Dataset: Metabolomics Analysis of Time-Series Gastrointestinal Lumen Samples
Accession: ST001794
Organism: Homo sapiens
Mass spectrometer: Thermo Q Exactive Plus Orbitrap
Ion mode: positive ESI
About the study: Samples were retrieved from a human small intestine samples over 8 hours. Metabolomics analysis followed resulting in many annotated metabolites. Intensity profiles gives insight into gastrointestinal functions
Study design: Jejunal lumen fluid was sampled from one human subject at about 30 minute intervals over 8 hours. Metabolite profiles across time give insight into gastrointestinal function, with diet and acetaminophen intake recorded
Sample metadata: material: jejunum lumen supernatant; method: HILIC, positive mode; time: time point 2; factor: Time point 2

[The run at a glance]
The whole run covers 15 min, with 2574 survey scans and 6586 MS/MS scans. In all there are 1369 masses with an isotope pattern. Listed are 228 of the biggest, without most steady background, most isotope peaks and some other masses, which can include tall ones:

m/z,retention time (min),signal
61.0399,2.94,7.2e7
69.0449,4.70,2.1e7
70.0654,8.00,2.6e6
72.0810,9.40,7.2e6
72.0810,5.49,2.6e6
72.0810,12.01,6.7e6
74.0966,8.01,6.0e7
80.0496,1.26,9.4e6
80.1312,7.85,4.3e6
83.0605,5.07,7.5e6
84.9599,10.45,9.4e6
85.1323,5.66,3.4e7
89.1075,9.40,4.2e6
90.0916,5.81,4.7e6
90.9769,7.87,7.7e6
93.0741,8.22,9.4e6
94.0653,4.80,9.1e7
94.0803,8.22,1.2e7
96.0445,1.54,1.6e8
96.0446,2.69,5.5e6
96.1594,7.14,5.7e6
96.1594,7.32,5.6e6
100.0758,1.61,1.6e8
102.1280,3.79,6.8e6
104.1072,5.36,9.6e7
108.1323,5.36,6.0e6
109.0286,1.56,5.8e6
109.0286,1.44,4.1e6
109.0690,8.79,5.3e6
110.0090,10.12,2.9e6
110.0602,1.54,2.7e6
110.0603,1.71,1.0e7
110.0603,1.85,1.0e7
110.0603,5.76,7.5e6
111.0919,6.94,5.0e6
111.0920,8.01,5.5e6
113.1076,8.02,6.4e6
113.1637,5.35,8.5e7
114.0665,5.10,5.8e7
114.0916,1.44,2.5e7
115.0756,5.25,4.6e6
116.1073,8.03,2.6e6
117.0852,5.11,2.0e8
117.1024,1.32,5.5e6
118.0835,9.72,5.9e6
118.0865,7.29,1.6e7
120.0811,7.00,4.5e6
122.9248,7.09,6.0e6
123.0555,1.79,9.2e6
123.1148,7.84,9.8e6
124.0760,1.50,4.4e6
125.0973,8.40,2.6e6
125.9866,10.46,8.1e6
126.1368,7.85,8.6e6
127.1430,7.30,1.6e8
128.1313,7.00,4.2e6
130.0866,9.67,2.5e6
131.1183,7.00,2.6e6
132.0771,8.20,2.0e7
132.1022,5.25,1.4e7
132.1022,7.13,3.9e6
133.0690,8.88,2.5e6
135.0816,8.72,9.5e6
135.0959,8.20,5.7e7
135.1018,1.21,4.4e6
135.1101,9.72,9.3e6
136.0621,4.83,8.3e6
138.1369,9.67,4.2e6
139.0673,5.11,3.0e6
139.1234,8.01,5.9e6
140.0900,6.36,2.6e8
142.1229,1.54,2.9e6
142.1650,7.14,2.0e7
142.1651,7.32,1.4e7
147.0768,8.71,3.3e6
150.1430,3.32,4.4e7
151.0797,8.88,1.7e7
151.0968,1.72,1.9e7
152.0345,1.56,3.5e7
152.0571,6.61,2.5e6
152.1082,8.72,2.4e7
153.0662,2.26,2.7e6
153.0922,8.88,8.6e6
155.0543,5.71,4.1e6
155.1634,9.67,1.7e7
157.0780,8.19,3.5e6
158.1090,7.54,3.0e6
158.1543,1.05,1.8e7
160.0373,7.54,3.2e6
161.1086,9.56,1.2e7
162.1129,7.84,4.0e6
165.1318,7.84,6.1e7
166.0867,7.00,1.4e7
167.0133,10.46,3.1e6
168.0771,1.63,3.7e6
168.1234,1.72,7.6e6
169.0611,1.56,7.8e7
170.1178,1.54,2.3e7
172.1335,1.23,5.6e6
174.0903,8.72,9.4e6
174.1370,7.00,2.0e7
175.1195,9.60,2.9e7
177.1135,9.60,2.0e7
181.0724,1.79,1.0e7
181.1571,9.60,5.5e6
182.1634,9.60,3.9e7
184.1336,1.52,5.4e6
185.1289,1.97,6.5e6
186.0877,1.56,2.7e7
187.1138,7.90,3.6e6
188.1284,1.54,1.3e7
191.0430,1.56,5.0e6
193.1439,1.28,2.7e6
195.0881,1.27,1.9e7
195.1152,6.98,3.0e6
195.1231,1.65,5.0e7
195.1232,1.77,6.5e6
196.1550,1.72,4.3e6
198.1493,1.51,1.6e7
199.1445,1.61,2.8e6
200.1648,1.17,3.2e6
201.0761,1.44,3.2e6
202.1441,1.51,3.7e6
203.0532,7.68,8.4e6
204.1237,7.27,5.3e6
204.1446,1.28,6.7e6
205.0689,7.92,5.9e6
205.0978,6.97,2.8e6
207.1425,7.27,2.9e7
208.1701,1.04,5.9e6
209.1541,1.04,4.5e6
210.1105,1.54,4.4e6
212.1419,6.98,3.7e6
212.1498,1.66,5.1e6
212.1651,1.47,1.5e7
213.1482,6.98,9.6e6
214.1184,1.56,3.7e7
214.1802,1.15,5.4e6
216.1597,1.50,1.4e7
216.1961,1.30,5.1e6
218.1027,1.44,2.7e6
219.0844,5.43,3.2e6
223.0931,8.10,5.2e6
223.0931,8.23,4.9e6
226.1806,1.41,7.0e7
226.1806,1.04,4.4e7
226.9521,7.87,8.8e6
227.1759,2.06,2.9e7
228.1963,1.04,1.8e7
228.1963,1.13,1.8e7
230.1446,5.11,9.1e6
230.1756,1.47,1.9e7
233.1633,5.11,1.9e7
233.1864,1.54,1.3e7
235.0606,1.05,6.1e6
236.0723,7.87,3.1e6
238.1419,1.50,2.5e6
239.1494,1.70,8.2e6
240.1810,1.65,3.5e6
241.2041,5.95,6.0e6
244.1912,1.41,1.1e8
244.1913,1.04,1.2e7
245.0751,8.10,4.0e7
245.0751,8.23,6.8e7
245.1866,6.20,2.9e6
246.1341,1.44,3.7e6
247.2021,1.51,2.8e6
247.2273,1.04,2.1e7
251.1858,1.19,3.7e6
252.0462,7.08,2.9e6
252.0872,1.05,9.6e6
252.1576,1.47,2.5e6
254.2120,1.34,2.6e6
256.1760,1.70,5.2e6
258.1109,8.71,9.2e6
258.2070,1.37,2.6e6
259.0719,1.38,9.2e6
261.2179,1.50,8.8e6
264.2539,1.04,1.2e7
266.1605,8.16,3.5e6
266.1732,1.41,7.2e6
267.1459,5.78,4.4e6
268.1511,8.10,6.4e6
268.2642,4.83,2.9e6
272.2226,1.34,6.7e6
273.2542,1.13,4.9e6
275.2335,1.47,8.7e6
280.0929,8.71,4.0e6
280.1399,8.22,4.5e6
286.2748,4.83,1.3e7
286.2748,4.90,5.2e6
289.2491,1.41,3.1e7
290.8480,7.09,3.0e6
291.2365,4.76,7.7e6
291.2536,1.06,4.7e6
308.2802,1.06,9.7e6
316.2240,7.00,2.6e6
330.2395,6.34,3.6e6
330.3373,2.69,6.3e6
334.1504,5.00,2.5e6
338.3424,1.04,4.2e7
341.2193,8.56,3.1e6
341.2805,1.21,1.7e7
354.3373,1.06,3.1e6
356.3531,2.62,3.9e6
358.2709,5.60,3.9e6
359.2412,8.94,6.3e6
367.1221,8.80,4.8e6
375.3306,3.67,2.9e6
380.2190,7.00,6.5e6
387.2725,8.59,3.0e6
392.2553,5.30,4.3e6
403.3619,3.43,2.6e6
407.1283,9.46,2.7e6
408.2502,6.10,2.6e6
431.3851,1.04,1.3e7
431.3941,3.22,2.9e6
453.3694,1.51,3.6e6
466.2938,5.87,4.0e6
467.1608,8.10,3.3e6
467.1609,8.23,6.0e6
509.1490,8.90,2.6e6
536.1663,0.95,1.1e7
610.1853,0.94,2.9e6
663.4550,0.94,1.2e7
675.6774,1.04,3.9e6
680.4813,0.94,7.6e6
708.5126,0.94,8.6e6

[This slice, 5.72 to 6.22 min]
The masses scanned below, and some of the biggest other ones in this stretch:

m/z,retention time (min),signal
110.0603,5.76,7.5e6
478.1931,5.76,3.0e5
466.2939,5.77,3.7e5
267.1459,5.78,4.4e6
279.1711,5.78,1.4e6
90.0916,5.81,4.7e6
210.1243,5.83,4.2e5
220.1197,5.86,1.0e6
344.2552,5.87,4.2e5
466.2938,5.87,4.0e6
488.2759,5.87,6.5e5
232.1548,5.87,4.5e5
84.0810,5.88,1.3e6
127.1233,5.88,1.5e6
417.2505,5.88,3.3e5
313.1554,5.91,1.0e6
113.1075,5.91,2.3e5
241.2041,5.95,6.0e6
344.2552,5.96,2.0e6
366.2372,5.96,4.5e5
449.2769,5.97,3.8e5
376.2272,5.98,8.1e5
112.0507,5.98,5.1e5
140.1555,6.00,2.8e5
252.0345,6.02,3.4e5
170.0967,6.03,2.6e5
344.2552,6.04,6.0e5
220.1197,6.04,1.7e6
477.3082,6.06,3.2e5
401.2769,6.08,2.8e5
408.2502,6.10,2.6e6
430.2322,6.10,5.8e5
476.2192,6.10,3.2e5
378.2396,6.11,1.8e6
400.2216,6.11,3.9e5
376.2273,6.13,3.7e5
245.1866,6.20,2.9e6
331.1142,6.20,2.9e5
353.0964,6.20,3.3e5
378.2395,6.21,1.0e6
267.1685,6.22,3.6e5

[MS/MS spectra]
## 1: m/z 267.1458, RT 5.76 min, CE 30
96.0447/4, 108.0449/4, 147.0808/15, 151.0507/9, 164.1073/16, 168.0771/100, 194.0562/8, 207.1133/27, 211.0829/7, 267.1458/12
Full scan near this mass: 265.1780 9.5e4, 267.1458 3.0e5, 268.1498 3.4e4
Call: C12H19N4O3+; most likely C12H18N4O3 as [M+H]+. No structure assigned.
Peak assignments:
  108.0449 C6H6NO+
  147.0808 C10H11O+
  151.0507 C7H7N2O2+
  164.1073 C10H14NO+
  168.0771 C7H10N3O2+
  194.0562 C8H8N3O3+
  207.1133 C11H15N2O2+
  211.0829 C8H11N4O3+
  267.1458 precursor

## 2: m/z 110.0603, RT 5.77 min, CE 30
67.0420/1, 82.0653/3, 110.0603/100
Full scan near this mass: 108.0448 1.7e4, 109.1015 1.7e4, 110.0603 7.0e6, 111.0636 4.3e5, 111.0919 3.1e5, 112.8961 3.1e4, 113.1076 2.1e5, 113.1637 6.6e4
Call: C6H8NO+; most likely C6H7NO as [M+H]+. No structure assigned.
Peak assignments:
  82.0653 C5H8N+
  110.0603 precursor
Ranked candidates for C6H7NO [M+H]+:
  Cn1cccc1C=O 35%
  3-Hydroxy-2-methylpyridine, Cc1ncccc1O 7%
  6-Methyl-3-hydroxypyridine, Cc1ccc(O)cn1 5%
  none of these 53%

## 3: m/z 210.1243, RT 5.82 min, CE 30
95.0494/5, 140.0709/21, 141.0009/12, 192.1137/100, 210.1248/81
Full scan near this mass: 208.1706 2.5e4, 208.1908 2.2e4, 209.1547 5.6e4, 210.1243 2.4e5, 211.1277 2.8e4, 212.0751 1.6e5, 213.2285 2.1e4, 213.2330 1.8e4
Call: Composition C10H16N3O2+; not identified further.
Peak assignments:
  95.0494 C6H7O+
  140.0709 C7H10NO2+
  192.1137 C10H14N3O+
  210.1248 precursor

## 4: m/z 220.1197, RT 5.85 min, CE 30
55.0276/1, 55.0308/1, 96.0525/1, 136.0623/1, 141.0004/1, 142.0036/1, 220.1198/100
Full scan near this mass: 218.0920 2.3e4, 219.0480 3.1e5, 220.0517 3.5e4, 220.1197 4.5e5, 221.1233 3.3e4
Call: Composition C10H14N5O+; not identified further. This scan alone may not settle the call.

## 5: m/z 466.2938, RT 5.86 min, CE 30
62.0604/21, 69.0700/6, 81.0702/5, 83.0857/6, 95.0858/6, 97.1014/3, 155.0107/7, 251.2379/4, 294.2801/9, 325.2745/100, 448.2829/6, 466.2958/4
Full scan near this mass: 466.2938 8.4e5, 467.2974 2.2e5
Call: Lipid: LPE 17:1 (C22H44NO7P, [M+H]+).
Peak assignments:
  62.0604 C2H8NO+
  69.0700 C5H9+
  81.0702 C6H9+
  83.0857 C6H11+
  95.0858 C7H11+
  155.0107 C3H8O5P+
  294.2801 C19H36NO+
  325.2745 C20H37O3+
  448.2829 C22H43NO6P+
  466.2958 precursor

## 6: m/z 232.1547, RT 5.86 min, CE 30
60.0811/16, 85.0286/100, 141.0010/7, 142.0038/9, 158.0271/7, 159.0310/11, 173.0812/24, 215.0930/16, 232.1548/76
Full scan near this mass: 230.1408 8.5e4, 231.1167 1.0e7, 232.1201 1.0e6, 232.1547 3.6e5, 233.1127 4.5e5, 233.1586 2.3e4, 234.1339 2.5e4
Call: Composition C11H22NO4+; not identified further.
Peak assignments:
  60.0811 C3H10N+
  85.0286 C4H5O2+
  173.0812 C8H13O4+
  232.1548 precursor

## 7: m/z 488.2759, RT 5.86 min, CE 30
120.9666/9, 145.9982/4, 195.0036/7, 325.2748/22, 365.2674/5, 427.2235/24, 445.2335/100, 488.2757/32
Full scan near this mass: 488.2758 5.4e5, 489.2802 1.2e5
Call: Appears at about the same time as scan 5, and together they fit one molecule, C22H44NO7P, as [M+H]+ there and [M+Na]+ here. The ion is then C22H44NNaO7P+.
Peak assignments:
  195.0036 C3H9NaO6P+
  325.2748 C20H37O3+
  365.2674 C20H38NaO4+
  427.2235 C20H37NaO6P+
  445.2335 C20H39NaO7P+
  488.2757 precursor

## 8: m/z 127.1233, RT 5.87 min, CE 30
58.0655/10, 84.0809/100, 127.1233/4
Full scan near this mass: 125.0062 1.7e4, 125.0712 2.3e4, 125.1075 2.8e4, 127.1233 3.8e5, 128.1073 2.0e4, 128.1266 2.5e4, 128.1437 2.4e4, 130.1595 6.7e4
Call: Composition C7H15N2+; not identified further.
Peak assignments:
  58.0655 C3H8N+
  84.0809 C5H10N+
  127.1233 precursor

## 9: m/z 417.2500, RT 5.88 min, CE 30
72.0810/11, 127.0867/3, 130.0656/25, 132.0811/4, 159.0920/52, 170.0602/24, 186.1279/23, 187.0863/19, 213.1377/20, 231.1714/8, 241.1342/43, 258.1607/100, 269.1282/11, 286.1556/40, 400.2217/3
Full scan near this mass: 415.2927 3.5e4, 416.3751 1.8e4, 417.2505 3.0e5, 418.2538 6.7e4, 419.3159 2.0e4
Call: Tentatively CCC(C)C(NC(=O)C(NC(=O)C(N)Cc1c[nH]c2ccccc12)C(C)C)C(=O)O or a related isomer (C22H32N4O4, [M+H]+).
Peak assignments:
  72.0810 C4H10N+
  130.0656 C9H8N+
  132.0811 C9H10N+
  159.0920 C10H11N2+
  170.0602 C11H8NO+
  186.1279 C13H16N+
  187.0863 C11H11N2O+
  231.1714 C11H23N2O3+
  241.1342 C15H17N2O+
  258.1607 C15H20N3O+
  269.1282 C16H17N2O2+
  286.1556 C16H20N3O2+
Ranked candidates for C22H32N4O4 [M+H]+:
  CCC(C)C(NC(=O)C(NC(=O)C(N)Cc1c[nH]c2ccccc12)C(C)C)C(=O)O 37%
  CC(C)CC(NC(=O)C(NC(=O)C(N)Cc1c[nH]c2ccccc12)C(C)C)C(=O)O 17%
  none of these 46%

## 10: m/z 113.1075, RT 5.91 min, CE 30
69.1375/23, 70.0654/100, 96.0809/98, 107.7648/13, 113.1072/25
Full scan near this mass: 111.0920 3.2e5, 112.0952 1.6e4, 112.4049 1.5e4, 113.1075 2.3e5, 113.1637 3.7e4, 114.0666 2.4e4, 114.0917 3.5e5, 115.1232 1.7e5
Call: Composition C6H13N2+; not identified further.
Peak assignments:
  70.0654 C4H8N+
  96.0809 C6H10N+
  113.1072 precursor
Ranked candidates for C6H12N2 [M+H]+:
  2,4,5-trimethyl-2,3-dihydro-1H-imidazole, CC1=C(C)NC(C)N1 6%
  5,6-dimethyl-1,2,3,6-tetrahydropyrazine, CC1=NCCNC1C 6%
  1,2,3,6,7,8-hexahydro-1,4-diazocine, C1=NCCNCCC1 6%
  1-[(2R)-pyrrolidin-2-yl]ethanimine, CC(=N)C1CCCN1 3%
  none of these 79%

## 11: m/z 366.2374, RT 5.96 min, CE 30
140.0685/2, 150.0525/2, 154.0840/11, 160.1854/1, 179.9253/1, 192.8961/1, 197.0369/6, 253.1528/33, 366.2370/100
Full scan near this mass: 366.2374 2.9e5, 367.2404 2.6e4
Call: C17H33N3NaO4+; most likely C17H33N3O4 as [M+Na]+. No structure assigned. This scan alone may not settle the call.
Peak assignments:
  140.0685 C5H11NNaO2+
  150.0525 C6H9NNaO2+
  154.0840 C6H13NNaO2+
  253.1528 C11H22N2NaO3+
  366.2370 precursor

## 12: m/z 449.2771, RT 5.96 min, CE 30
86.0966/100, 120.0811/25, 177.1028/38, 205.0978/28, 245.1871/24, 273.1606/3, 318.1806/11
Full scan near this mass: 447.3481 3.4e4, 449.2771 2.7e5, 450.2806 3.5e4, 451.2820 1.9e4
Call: C23H37N4O5+; most likely C23H36N4O5 as [M+H]+. No structure assigned.
Peak assignments:
  86.0966 C5H12N+
  120.0811 C8H10N+
  177.1028 C10H13N2O+
  205.0978 C11H13N2O2+
  245.1871 C12H25N2O3+

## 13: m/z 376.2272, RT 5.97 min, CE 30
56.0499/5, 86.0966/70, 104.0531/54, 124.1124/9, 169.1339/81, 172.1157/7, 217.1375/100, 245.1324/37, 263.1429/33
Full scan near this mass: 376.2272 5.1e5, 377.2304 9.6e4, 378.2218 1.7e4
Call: Tentatively Leu-Ile-Met, CCC(C)C(NC(=O)C(N)CC(C)C)C(=O)NC(CCSC)C(=O)O or a related isomer (C17H33N3O4S, [M+H]+). This scan alone may not settle the call.
Peak assignments:
  56.0499 C3H6N+
  86.0966 C5H12N+
  104.0531 C4H10NS+
  124.1124 C8H14N+
  169.1339 C9H17N2O+
  172.1157 C9H18NS+
  217.1375 C10H21N2OS+
  245.1324 C11H21N2O2S+
  263.1429 C11H23N2O3S+

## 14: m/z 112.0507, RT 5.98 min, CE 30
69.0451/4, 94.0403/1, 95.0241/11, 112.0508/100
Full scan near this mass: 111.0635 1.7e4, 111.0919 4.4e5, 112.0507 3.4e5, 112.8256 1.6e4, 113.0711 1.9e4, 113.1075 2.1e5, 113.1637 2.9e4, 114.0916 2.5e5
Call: [M+H]+ of C4H5N3O, probably Cytosine, N=c1ccnc(O)[nH]1.
Peak assignments:
  69.0451 C3H5N2+
  94.0403 C4H4N3+
  95.0241 C4H3N2O+
  112.0508 precursor
Ranked candidates for C4H5N3O [M+H]+:
  Cytosine, N=c1ccnc(O)[nH]1 75%
  none of these 25%

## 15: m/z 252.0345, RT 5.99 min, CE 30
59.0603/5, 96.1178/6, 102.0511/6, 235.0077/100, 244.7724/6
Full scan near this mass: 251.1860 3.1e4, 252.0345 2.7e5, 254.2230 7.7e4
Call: Losses from the precursor: NH3 to 235.0077. Ranked ion formulas (unconfirmed): C7H9F2N3O3P+, score 0.10.

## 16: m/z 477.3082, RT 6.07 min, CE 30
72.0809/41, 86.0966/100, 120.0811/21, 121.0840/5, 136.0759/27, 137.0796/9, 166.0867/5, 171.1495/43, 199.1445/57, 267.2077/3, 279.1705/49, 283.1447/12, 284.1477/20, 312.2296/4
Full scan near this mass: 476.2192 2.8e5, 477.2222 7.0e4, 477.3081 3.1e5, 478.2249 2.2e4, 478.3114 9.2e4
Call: C25H41N4O5+; most likely C25H40N4O5 as [M+H]+. No structure assigned.
Peak assignments:
  72.0809 C4H10N+
  86.0966 C5H12N+
  120.0811 C8H10N+
  136.0759 C8H10NO+
  166.0867 C9H12NO2+
  171.1495 C9H19N2O+
  199.1445 C10H19N2O2+
  279.1705 C15H23N2O3+
  284.1477 C12H20N4O4+•
  312.2296 C16H30N3O3+
Ranked candidates for C25H40N4O5 [M+H]+:
  CC(C)CC(NC(=O)C(NC(=O)C(N)C(C)C)C(C)C)C(=O)NC(Cc1ccccc1)C(=O)O (in silico) 17%
  none of these 83%

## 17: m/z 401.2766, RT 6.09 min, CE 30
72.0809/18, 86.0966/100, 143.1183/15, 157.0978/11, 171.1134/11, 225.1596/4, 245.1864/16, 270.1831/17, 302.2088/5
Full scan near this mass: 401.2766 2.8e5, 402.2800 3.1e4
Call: C19H37N4O5+; most likely C19H36N4O5 as [M+H]+. No structure assigned.
Peak assignments:
  72.0809 C4H10N+
  86.0966 C5H12N+
  143.1183 C7H15N2O+
  157.0978 C7H13N2O2+
  171.1134 C8H15N2O2+
  225.1596 C12H21N2O2+
  245.1864 C12H25N2O3+
  302.2088 C14H28N3O4+

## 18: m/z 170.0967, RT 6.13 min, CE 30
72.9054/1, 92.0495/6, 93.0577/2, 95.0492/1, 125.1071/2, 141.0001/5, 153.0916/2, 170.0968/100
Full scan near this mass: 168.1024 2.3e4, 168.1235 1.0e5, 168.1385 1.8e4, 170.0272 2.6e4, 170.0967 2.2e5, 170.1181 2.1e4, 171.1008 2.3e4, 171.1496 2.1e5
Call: Composition C12H12N+; not identified further.

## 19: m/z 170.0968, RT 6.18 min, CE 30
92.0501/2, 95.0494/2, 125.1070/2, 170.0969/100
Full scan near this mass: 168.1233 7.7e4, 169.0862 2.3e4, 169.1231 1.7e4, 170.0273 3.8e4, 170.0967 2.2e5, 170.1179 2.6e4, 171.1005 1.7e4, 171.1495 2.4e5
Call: Best ion formula, uncertain: C12H12N+.

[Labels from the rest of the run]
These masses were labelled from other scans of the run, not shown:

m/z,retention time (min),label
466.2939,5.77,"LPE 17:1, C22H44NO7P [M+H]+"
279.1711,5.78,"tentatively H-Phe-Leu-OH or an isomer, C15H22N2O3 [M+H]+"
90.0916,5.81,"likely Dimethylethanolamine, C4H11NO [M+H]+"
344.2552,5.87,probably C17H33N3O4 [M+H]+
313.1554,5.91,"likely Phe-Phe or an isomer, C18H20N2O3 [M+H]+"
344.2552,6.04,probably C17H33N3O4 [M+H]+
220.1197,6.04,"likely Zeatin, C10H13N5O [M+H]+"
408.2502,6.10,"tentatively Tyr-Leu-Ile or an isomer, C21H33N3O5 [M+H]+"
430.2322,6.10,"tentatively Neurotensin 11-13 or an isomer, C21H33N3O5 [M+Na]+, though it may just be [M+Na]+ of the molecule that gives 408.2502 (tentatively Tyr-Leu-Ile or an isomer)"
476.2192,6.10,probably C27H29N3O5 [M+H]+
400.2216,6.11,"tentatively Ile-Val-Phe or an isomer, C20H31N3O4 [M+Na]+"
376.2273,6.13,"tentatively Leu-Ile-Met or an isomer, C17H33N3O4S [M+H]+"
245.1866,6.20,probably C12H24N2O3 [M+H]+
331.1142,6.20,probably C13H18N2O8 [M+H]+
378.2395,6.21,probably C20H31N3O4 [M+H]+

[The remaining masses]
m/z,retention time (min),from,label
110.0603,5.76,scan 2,probably C6H7NO [M+H]+
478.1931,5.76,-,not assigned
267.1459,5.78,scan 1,probably C12H18N4O3 [M+H]+
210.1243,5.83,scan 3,C10H16N3O2+
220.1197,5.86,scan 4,probably C10H14N5O+
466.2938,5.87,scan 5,"LPE 17:1, C22H44NO7P [M+H]+"
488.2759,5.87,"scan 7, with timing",probably [M+Na]+ of the molecule that gives 466.2938 (LPE 17:1)
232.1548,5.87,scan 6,C11H22NO4+
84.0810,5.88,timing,probably an in-source fragment of the molecule that gives 127.1233 (C7H15N2+)
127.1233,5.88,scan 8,C7H15N2+
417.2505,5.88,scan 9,"tentatively CCC(C)C(NC(=O)C(NC(=O)C(N)Cc1c[nH]c2ccccc12)C(C)C)C(=O)O or an isomer, C22H32N4O4 [M+H]+"
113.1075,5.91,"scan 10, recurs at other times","C6H13N2+ (perhaps background, or a peak's tail)"
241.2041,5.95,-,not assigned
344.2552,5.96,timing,probably [M+H]+ of the molecule that gives 366.2372 (C17H33N3O4)
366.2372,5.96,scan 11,probably C17H33N3O4 [M+Na]+
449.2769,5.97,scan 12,probably C23H36N4O5 [M+H]+
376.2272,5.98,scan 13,"tentatively Leu-Ile-Met or an isomer, C17H33N3O4S [M+H]+"
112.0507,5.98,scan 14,"likely Cytosine, C4H5N3O [M+H]+"
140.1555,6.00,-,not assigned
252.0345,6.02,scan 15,not assigned
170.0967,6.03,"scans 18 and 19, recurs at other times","probably C12H12N+ (perhaps background, or a peak's tail)"
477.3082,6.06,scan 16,probably C25H40N4O5 [M+H]+
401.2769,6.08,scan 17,probably C19H36N4O5 [M+H]+
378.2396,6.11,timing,probably [M+H]+ of the molecule that gives 400.2216 (tentatively Ile-Val-Phe or an isomer)
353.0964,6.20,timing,probably [M+Na]+ of the molecule that gives 331.1142 (C13H18N2O8)
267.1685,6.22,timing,probably [M+Na]+ of the molecule that gives 245.1866 (C12H24N2O3)

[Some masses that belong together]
- At 5.87 min, 2 masses probably come from one molecule, LPE 17:1 (C22H44NO7P): 466.2938 [M+H]+ and 488.2759 [M+Na]+.
- At 5.96 min, 2 masses probably come from one molecule, C17H33N3O4: 366.2372 [M+Na]+ and 344.2552 [M+H]+.
- At 6.11 min, 2 masses probably come from one molecule, tentatively Ile-Val-Phe or an isomer (C20H31N3O4): 400.2216 [M+Na]+ and 378.2396 [M+H]+.
- At 6.20 min, 2 masses probably come from one molecule, C12H24N2O3: 245.1866 [M+H]+ and 267.1685 [M+Na]+.
- At 6.20 min, 2 masses probably come from one molecule, C13H18N2O8: 331.1142 [M+H]+ and 353.0964 [M+Na]+.